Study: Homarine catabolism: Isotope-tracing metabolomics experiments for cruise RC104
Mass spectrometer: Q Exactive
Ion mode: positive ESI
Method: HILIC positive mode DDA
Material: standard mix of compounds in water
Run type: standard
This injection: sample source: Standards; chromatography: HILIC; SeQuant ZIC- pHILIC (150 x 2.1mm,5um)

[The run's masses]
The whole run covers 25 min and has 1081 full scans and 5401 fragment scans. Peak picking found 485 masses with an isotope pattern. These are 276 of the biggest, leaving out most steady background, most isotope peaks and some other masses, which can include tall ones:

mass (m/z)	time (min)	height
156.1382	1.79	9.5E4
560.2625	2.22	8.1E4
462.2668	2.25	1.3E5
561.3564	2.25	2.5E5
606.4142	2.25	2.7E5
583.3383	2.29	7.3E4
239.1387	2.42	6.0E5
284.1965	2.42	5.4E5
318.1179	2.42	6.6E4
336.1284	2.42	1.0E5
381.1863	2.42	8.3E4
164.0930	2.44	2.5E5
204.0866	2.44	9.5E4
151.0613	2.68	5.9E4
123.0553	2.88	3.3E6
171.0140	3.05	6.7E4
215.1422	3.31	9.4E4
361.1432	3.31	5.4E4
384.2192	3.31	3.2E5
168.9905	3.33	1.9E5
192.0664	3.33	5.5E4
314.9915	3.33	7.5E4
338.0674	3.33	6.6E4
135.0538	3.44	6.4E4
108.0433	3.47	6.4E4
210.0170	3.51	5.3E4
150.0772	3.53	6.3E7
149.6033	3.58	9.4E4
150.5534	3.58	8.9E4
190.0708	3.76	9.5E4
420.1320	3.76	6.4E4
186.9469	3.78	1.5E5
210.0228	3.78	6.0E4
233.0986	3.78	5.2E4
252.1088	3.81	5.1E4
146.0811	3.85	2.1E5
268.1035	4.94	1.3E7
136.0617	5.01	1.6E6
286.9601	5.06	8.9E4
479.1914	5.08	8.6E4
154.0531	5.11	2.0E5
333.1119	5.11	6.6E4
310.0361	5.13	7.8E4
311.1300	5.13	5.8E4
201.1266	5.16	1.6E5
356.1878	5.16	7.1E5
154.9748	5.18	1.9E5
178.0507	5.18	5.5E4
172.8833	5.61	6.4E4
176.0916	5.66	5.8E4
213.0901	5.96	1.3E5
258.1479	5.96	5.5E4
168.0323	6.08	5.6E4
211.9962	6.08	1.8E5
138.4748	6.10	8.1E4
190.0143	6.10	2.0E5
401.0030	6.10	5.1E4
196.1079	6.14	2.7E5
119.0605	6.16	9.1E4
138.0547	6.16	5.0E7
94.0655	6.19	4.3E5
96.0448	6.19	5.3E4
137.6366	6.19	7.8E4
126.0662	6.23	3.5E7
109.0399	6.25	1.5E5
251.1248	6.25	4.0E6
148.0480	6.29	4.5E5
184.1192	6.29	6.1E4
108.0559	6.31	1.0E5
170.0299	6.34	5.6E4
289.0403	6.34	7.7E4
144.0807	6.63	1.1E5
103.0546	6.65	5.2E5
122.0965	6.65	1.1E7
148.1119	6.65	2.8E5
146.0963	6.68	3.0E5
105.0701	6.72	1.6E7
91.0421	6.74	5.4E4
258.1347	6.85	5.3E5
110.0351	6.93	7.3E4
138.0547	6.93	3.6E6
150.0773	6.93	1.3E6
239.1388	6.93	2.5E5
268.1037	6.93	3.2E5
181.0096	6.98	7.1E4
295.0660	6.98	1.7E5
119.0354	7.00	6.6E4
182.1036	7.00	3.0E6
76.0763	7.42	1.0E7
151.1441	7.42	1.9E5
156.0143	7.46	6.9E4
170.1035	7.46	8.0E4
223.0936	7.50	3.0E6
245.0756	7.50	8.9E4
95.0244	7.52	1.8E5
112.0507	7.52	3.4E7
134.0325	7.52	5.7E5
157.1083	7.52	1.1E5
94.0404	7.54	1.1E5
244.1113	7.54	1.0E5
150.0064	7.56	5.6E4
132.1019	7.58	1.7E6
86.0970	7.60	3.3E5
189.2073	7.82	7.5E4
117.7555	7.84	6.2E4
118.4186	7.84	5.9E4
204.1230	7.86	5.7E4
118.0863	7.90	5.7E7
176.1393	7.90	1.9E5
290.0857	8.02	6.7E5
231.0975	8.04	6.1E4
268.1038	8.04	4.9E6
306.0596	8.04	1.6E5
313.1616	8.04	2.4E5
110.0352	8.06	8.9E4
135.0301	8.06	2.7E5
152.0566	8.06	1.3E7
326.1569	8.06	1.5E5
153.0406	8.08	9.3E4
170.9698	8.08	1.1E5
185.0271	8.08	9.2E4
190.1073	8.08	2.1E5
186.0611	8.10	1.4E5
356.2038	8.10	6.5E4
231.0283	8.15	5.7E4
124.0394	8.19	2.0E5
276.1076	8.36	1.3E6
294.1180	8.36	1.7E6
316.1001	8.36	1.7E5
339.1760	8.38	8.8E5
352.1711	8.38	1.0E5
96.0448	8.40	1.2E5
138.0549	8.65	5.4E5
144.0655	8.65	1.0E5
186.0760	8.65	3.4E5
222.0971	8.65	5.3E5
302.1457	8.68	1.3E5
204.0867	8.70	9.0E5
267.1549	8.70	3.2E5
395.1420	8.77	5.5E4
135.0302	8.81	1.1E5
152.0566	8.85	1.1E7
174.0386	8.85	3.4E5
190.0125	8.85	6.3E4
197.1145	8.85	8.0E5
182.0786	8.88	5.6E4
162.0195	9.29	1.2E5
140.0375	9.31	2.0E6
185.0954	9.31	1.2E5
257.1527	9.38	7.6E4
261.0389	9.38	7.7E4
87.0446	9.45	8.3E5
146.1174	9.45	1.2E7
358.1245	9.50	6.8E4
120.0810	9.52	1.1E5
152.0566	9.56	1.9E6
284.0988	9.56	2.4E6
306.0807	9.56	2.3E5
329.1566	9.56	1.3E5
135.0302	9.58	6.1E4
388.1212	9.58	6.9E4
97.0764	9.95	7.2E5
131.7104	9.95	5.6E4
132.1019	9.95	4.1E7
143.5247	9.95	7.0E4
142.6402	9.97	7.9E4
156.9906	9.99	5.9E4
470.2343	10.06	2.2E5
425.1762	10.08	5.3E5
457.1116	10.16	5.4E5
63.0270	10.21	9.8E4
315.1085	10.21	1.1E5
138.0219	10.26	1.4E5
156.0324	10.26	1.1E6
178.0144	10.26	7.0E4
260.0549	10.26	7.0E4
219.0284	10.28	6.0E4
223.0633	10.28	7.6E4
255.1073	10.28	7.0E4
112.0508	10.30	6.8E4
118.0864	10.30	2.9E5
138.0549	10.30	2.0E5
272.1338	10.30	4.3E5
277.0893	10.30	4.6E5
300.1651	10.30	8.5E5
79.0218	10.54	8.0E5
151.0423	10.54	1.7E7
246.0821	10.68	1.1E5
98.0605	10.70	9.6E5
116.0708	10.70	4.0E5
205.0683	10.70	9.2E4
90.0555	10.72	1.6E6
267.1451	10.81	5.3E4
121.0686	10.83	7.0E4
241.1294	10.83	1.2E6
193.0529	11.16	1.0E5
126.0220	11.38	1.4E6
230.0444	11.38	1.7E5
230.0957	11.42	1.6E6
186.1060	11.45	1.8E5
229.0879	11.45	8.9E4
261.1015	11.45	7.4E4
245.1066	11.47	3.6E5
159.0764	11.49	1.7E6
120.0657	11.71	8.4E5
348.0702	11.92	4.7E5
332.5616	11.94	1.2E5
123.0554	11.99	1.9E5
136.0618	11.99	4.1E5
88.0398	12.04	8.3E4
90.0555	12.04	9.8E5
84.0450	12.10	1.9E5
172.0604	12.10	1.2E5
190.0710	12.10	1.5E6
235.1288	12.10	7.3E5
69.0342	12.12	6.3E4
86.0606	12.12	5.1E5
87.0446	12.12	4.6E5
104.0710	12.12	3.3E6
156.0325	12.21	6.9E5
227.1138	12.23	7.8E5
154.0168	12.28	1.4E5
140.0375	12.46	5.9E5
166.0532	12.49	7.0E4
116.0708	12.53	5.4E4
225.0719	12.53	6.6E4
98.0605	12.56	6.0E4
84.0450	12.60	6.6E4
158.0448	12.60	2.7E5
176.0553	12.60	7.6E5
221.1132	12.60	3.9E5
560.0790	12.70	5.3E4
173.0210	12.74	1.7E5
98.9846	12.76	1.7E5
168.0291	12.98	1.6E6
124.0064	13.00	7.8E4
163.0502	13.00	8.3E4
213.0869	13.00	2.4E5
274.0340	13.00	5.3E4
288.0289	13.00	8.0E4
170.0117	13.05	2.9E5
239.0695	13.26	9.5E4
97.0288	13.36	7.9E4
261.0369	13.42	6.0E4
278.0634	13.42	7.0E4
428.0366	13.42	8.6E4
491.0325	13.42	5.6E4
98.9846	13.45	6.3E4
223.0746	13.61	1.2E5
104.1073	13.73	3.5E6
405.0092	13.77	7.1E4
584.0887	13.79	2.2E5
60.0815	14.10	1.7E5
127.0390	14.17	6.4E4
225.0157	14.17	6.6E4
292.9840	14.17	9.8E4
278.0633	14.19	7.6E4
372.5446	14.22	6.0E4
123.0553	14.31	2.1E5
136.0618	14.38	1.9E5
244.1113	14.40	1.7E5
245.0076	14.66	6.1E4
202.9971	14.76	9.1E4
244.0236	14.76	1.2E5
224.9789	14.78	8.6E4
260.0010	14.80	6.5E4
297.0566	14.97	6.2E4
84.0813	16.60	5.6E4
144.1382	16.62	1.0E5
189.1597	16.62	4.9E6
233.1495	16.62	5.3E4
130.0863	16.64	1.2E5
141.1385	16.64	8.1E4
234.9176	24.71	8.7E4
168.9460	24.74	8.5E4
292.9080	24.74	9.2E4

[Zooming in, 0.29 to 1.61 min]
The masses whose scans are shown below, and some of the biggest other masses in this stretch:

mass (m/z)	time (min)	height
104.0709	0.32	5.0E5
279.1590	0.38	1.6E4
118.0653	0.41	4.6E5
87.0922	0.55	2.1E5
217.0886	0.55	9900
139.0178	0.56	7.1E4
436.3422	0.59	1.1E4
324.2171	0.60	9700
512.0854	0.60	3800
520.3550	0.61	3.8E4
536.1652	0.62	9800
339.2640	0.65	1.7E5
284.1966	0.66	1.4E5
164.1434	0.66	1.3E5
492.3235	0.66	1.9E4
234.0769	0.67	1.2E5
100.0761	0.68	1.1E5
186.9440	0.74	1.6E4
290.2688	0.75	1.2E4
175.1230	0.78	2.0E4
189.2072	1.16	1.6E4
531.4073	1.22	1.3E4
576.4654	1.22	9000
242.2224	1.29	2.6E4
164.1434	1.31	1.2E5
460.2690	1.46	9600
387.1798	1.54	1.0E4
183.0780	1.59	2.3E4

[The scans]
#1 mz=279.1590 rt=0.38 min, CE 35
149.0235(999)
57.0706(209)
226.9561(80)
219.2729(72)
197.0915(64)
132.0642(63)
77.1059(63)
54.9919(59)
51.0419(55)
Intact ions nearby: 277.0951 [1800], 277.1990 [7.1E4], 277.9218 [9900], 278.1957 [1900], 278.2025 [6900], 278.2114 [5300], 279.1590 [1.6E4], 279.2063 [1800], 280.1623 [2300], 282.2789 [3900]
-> [M+H]+ of C16H22O4; a weak lead is Dibutyl phthalate, CCCCOC(=O)c1ccccc1C(=O)OCCCC or something close to it. (p = 0.52). Class: Benzene and substituted derivatives.
Peaks:
  57.0706 C4H9+
  149.0235 C8H5O3+ (C8H18O lost)

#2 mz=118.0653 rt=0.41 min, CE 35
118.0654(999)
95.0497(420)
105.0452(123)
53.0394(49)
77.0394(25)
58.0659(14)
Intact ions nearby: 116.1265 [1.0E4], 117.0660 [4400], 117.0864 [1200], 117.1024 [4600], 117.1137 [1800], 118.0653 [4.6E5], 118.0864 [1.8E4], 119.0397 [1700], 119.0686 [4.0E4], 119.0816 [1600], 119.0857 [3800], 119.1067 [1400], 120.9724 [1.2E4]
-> Tentative composition C8H8N+.

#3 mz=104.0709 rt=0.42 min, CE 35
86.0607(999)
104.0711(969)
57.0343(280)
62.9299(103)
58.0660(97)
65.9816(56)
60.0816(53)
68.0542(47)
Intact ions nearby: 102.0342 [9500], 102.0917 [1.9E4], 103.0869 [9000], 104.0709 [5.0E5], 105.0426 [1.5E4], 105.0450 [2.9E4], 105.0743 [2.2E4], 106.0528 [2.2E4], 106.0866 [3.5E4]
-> [M+H]+ of C4H9NO2, probably 3-aminoisobutanoic acid, CC(CN)C(=O)O. (p = 0.79).
Chance of each structure for C4H9NO2 [M+H]+:
  3-aminoisobutanoic acid, CC(CN)C(=O)O 79%
  other 21%
Peaks:
  57.0343 C3H5O+ (CH5NO lost)
  58.0660 C3H8N+ (CH2O2 lost)
  60.0816 C3H10N+ (CO2 lost)
  86.0607 C4H8NO+ (H2O lost)
  104.0711 C4H10NO2+ precursor

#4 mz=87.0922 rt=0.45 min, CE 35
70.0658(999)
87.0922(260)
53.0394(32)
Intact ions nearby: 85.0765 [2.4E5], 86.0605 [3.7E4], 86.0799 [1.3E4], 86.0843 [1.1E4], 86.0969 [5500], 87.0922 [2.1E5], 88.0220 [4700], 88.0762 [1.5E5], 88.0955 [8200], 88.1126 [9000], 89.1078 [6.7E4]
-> C4H11N2+; most likely C4H10N2 as [M+H]+. No structure assigned. (p = 0.85).
Chance of each structure for C4H10N2 [M+H]+:
  2-methylprop-1-ene-1,1-diamine, CC(C)=C(N)N 11%
  1-imino-2-methylpropan-2-amine, CC(C)(N)C=N 4%
  but-3-ene-1,1-diamine, C=CCC(N)N 4%
  2-(methylideneamino)propan-2-amine, C=NC(C)(C)N 4%
  pyrrolidin-3-amine, NC1CCNC1 3%
  other 74%
Peaks:
  70.0658 C4H8N+ (NH3 lost)
  87.0922 C4H11N2+ precursor

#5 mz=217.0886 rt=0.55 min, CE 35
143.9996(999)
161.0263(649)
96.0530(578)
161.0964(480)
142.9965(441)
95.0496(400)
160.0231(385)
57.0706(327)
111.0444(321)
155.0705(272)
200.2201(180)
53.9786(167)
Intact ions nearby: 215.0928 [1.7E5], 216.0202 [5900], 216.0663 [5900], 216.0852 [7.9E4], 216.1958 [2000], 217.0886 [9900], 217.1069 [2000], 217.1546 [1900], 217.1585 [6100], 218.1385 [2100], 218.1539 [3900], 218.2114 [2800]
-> Losses from the precursor: C4H8 to 161.0263. By mass alone: 155.0705 C8H11O3+, 111.0444 C6H7O2+, 95.0496 C6H7O+. The spectrum may be mixed.

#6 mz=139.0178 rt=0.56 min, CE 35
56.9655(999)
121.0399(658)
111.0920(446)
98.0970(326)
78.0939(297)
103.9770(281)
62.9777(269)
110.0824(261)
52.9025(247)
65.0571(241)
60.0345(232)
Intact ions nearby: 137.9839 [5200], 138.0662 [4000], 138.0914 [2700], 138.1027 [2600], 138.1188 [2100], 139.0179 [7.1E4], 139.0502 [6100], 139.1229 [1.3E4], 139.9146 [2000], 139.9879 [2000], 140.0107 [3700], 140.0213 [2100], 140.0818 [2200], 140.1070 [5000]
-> Probably not a sample metabolite as such: calcium adduct ion, CaC4H7N2O+. This scan alone may not settle the call. (p = 0.90)

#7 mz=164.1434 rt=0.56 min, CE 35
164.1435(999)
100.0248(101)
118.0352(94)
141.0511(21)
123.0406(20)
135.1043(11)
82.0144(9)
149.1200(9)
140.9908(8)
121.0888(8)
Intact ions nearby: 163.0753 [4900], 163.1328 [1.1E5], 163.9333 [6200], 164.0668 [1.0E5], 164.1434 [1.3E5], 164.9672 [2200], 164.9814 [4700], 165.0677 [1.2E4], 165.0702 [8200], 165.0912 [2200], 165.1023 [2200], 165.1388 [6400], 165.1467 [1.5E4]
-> Tentative composition C11H18N+.

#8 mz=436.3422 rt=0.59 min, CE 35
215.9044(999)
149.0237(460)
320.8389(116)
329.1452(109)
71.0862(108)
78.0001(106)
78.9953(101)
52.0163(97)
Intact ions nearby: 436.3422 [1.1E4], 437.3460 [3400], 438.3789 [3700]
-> Tentative composition C26H46NO4+. This scan alone may not settle the call. Some main peaks are unassigned, so the spectrum may be mixed.

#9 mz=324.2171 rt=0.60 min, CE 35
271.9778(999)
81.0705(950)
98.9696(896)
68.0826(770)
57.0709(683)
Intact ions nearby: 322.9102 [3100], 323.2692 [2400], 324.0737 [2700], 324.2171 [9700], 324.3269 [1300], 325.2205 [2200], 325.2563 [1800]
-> Tentative composition C18H30NO4+. This scan alone may not settle the call.

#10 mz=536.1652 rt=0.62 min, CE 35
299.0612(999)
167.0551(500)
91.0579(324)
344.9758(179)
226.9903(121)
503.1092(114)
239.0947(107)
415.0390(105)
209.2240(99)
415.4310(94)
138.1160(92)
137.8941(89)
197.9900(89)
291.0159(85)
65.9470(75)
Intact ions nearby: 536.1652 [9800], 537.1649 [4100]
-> Likely siloxane background ion. (p = 0.95)

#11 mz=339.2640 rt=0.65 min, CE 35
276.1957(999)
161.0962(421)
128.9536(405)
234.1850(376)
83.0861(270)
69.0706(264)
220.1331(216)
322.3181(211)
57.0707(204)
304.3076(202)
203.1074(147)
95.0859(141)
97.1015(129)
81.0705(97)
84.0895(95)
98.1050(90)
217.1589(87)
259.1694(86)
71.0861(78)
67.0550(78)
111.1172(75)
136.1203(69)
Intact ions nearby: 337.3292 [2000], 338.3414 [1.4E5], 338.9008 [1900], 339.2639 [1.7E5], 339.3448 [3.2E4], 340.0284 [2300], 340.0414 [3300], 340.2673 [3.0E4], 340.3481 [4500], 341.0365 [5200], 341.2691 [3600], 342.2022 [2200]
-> By mass alone: 161.0962 C11H13O+, 111.1172 C8H15+, 97.1015 C7H13+, 95.0859 C7H11+, 83.0861 C6H11+, 81.0705 C6H9+, 71.0861 C5H11+.

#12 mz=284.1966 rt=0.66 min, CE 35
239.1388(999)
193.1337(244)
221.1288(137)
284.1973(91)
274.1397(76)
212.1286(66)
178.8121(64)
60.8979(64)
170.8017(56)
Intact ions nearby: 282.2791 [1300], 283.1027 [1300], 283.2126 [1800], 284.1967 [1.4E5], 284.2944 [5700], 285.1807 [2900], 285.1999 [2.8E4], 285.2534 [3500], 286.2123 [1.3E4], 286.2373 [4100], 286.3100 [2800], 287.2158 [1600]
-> Tentative composition C14H26N3O3+. (p = 0.86).
Peaks:
  193.1337 C11H17N2O+ (C3H9NO2 lost)
  212.1286 C11H18NO3+ (C3H8N2 lost)
  221.1288 C12H17N2O2+
  239.1388 C12H19N2O3+ (C2H7N lost)
  284.1973 C14H26N3O3+ precursor

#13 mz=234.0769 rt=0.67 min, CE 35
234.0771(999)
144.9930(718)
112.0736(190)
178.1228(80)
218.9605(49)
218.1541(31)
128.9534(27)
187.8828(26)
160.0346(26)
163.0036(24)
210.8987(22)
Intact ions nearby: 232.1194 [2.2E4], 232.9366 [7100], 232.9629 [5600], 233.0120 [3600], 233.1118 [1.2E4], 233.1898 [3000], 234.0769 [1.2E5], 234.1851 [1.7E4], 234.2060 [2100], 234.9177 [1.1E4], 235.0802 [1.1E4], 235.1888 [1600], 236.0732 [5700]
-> Tentatively C[N+](C)(CCO)CCCS(=O)(=O)[O-] (C7H17NO4S, [M+Na]+). (p = 0.54). Class: Organic sulfonic acids and derivatives.
Chance of each structure for C7H17NO4S [M+Na]+:
  C[N+](C)(CCO)CCCS(=O)(=O)[O-] 54%
  other 46%
Peaks:
  112.0736 C4H11NNaO+ (C3H6O3S lost)
  144.9930 C3H6NaO3S+ (C4H11NO lost)
  234.0771 C7H17NNaO4S+ precursor

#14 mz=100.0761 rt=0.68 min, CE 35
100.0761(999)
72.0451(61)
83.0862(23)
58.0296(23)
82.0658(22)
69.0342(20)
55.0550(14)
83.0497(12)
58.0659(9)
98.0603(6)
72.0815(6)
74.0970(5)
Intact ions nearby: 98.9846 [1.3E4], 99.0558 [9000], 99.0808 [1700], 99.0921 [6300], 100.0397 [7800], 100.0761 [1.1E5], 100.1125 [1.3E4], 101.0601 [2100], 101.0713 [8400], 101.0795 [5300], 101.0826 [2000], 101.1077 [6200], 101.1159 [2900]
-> C5H10NO+; most likely C5H9NO as [M+H]+. No structure assigned. (p = 0.87).
Chance of each structure for C5H9NO [M+H]+:
  Butyl isocyanate, CCCCN=C=O 16%
  4-ethylazetidin-2-one, CCC1CC(=O)N1 7%
  other 77%
Peaks:
  55.0550 C4H7+ (CH3NO lost)
  58.0296 C2H4NO+ (C3H6 lost)
  58.0659 C3H8N+ (C2H2O lost)
  69.0342 C4H5O+ (CH5N lost)
  72.0451 C3H6NO+ (C2H4 lost)
  72.0815 C4H10N+ (CO lost)
  82.0658 C5H8N+ (H2O lost)
  83.0497 C5H7O+ (NH3 lost)
  100.0761 C5H10NO+ precursor

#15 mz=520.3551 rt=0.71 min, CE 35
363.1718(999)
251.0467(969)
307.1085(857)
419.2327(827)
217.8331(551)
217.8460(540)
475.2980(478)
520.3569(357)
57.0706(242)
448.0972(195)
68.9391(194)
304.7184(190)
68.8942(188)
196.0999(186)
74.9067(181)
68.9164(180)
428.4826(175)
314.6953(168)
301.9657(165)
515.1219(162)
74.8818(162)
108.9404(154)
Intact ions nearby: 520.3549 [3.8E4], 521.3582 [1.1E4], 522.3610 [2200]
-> Tentative composition C30H51NO4P+. This scan alone may not settle the call.

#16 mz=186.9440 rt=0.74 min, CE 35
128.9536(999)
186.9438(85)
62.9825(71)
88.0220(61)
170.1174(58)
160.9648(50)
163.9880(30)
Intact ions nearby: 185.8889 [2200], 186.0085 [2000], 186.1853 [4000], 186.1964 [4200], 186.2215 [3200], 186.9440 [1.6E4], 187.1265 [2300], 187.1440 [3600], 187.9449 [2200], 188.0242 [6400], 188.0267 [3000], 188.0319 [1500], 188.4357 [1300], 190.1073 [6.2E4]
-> Likely inorganic or metal-containing ion. (p = 0.80)

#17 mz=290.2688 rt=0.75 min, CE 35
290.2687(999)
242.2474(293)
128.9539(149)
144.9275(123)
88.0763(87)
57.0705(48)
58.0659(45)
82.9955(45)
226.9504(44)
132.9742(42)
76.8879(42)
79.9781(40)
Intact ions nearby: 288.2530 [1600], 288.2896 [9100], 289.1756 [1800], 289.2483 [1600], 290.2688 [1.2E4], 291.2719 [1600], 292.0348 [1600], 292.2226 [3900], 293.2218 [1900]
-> Tentative composition C16H36NO3+.

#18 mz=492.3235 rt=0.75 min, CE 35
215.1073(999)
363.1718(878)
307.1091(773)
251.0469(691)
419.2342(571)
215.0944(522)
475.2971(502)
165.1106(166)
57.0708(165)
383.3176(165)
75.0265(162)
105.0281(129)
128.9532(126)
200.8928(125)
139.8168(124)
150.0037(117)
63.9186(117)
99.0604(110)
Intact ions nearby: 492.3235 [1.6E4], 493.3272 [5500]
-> C28H47NO4P+; most likely C28H43O4P as [M+NH4]+. No structure assigned.

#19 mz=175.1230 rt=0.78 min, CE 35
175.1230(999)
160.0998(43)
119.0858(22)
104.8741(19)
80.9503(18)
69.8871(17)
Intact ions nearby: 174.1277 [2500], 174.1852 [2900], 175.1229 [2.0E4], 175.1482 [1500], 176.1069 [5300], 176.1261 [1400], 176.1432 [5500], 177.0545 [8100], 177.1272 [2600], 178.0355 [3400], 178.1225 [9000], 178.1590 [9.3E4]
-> C11H15N2+; most likely C11H14N2 as [M+H]+. No structure assigned. (p = 0.73).
Peaks:
  119.0858 C9H11+ (C2H4N2 lost)
  160.0998 C10H12N2+•
  175.1230 C11H15N2+ precursor

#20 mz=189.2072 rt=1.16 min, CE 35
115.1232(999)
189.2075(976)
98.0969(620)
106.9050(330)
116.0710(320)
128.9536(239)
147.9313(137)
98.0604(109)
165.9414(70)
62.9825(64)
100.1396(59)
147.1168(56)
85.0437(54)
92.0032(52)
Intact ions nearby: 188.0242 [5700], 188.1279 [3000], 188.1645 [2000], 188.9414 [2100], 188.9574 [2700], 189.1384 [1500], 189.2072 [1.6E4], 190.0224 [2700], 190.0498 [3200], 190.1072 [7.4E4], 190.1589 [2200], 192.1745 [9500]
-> [M+H]+ of C9H24N4; a weak lead is NCCCNCCCNCCCN or something close to it. (p = 0.51). Class: Organonitrogen compounds.
Chance of each structure for C9H24N4 [M+H]+:
  NCCCNCCCNCCCN 46%
  other 54%
Peaks:
  98.0969 C6H12N+
  115.1232 C6H15N2+ (C3H10N2 lost)
  189.2075 C9H25N4+ precursor

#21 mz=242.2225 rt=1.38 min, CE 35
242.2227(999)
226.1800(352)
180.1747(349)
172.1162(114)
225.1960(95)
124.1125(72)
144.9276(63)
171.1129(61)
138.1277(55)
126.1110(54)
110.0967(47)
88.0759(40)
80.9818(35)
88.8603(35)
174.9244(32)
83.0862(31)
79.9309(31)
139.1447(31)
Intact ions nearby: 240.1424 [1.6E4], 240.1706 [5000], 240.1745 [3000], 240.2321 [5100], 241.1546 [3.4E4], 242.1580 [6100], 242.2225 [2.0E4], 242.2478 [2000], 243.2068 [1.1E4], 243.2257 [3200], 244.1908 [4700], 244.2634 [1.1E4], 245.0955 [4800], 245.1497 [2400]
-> Losses from the precursor: NH3 to 225.1960. By mass alone: 138.1277 C9H16N+, 124.1125 C8H14N+, 110.0967 C7H12N+, 88.0759 C4H10NO+, 83.0862 C6H11+.

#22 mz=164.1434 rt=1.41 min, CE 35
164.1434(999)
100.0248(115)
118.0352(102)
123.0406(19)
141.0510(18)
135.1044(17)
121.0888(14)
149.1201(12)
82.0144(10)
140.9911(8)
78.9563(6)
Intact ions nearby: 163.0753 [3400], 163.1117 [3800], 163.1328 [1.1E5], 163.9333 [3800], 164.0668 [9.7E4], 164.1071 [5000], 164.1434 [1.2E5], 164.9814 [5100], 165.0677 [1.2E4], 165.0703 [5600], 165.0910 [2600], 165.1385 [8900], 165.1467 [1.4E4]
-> Tentative composition C11H18N+.

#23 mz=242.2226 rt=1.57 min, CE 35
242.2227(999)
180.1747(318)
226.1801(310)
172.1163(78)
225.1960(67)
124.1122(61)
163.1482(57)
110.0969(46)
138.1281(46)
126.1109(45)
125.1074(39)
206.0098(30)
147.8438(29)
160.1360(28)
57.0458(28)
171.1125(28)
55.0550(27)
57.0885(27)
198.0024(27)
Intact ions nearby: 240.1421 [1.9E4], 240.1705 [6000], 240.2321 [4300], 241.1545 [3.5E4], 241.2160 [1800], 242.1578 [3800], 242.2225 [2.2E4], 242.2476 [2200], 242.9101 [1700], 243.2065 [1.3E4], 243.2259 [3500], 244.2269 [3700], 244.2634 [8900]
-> Losses from the precursor: NH3 to 225.1960. By mass alone: 138.1281 C9H16N+, 125.1074 C7H13N2+, 124.1122 C8H14N+, 110.0969 C7H12N+.

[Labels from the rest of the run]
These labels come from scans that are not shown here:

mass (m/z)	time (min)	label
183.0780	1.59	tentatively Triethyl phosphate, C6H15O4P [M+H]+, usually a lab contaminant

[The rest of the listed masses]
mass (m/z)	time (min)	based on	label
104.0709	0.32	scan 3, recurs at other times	likely 3-aminoisobutanoic acid, C4H9NO2 [M+H]+ (perhaps background, or a peak's tail)
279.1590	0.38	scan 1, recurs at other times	tentatively Dibutyl phthalate or an isomer, C16H22O4 [M+H]+, usually a lab contaminant (perhaps background, or a peak's tail)
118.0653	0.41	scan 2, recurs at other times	tentatively C8H8N+ (perhaps background, or a peak's tail)
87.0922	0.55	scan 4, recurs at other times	probably C4H10N2 [M+H]+ (perhaps background, or a peak's tail)
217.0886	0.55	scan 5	no label
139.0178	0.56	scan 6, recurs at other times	probably a calcium adduct ion (perhaps background, or a peak's tail)
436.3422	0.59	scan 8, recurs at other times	tentatively C26H46NO4+ (the spectrum may be mixed) (perhaps background, or a peak's tail)
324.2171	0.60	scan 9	tentatively C18H30NO4+
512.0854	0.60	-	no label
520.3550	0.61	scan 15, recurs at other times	tentatively C30H51NO4P+ (perhaps background, or a peak's tail)
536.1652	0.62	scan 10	probably a siloxane background ion
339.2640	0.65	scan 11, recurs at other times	no label (perhaps background, or a peak's tail)
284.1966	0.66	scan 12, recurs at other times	tentatively C14H26N3O3+ (perhaps background, or a peak's tail)
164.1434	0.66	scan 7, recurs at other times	tentatively C11H18N+ (perhaps background, or a peak's tail)
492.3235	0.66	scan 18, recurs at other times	probably C28H43O4P [M+NH4]+ (perhaps background, or a peak's tail)
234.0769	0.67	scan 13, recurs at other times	tentatively C[N+](C)(CCO)CCCS(=O)(=O)[O-], C7H17NO4S [M+Na]+, usually a lab contaminant (perhaps background, or a peak's tail)
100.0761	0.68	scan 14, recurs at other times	probably C5H9NO [M+H]+ (perhaps background, or a peak's tail)
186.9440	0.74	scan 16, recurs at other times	probably an inorganic or metal-containing ion (perhaps background, or a peak's tail)
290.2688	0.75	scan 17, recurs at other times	tentatively C16H36NO3+ (perhaps background, or a peak's tail)
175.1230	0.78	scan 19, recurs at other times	probably C11H14N2 [M+H]+ (perhaps background, or a peak's tail)
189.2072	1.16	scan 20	tentatively NCCCNCCCNCCCN or an isomer, C9H24N4 [M+H]+, usually a lab contaminant
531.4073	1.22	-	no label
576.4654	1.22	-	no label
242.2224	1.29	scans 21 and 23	no label
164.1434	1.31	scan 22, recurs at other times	tentatively C11H18N+ (perhaps background, or a peak's tail)
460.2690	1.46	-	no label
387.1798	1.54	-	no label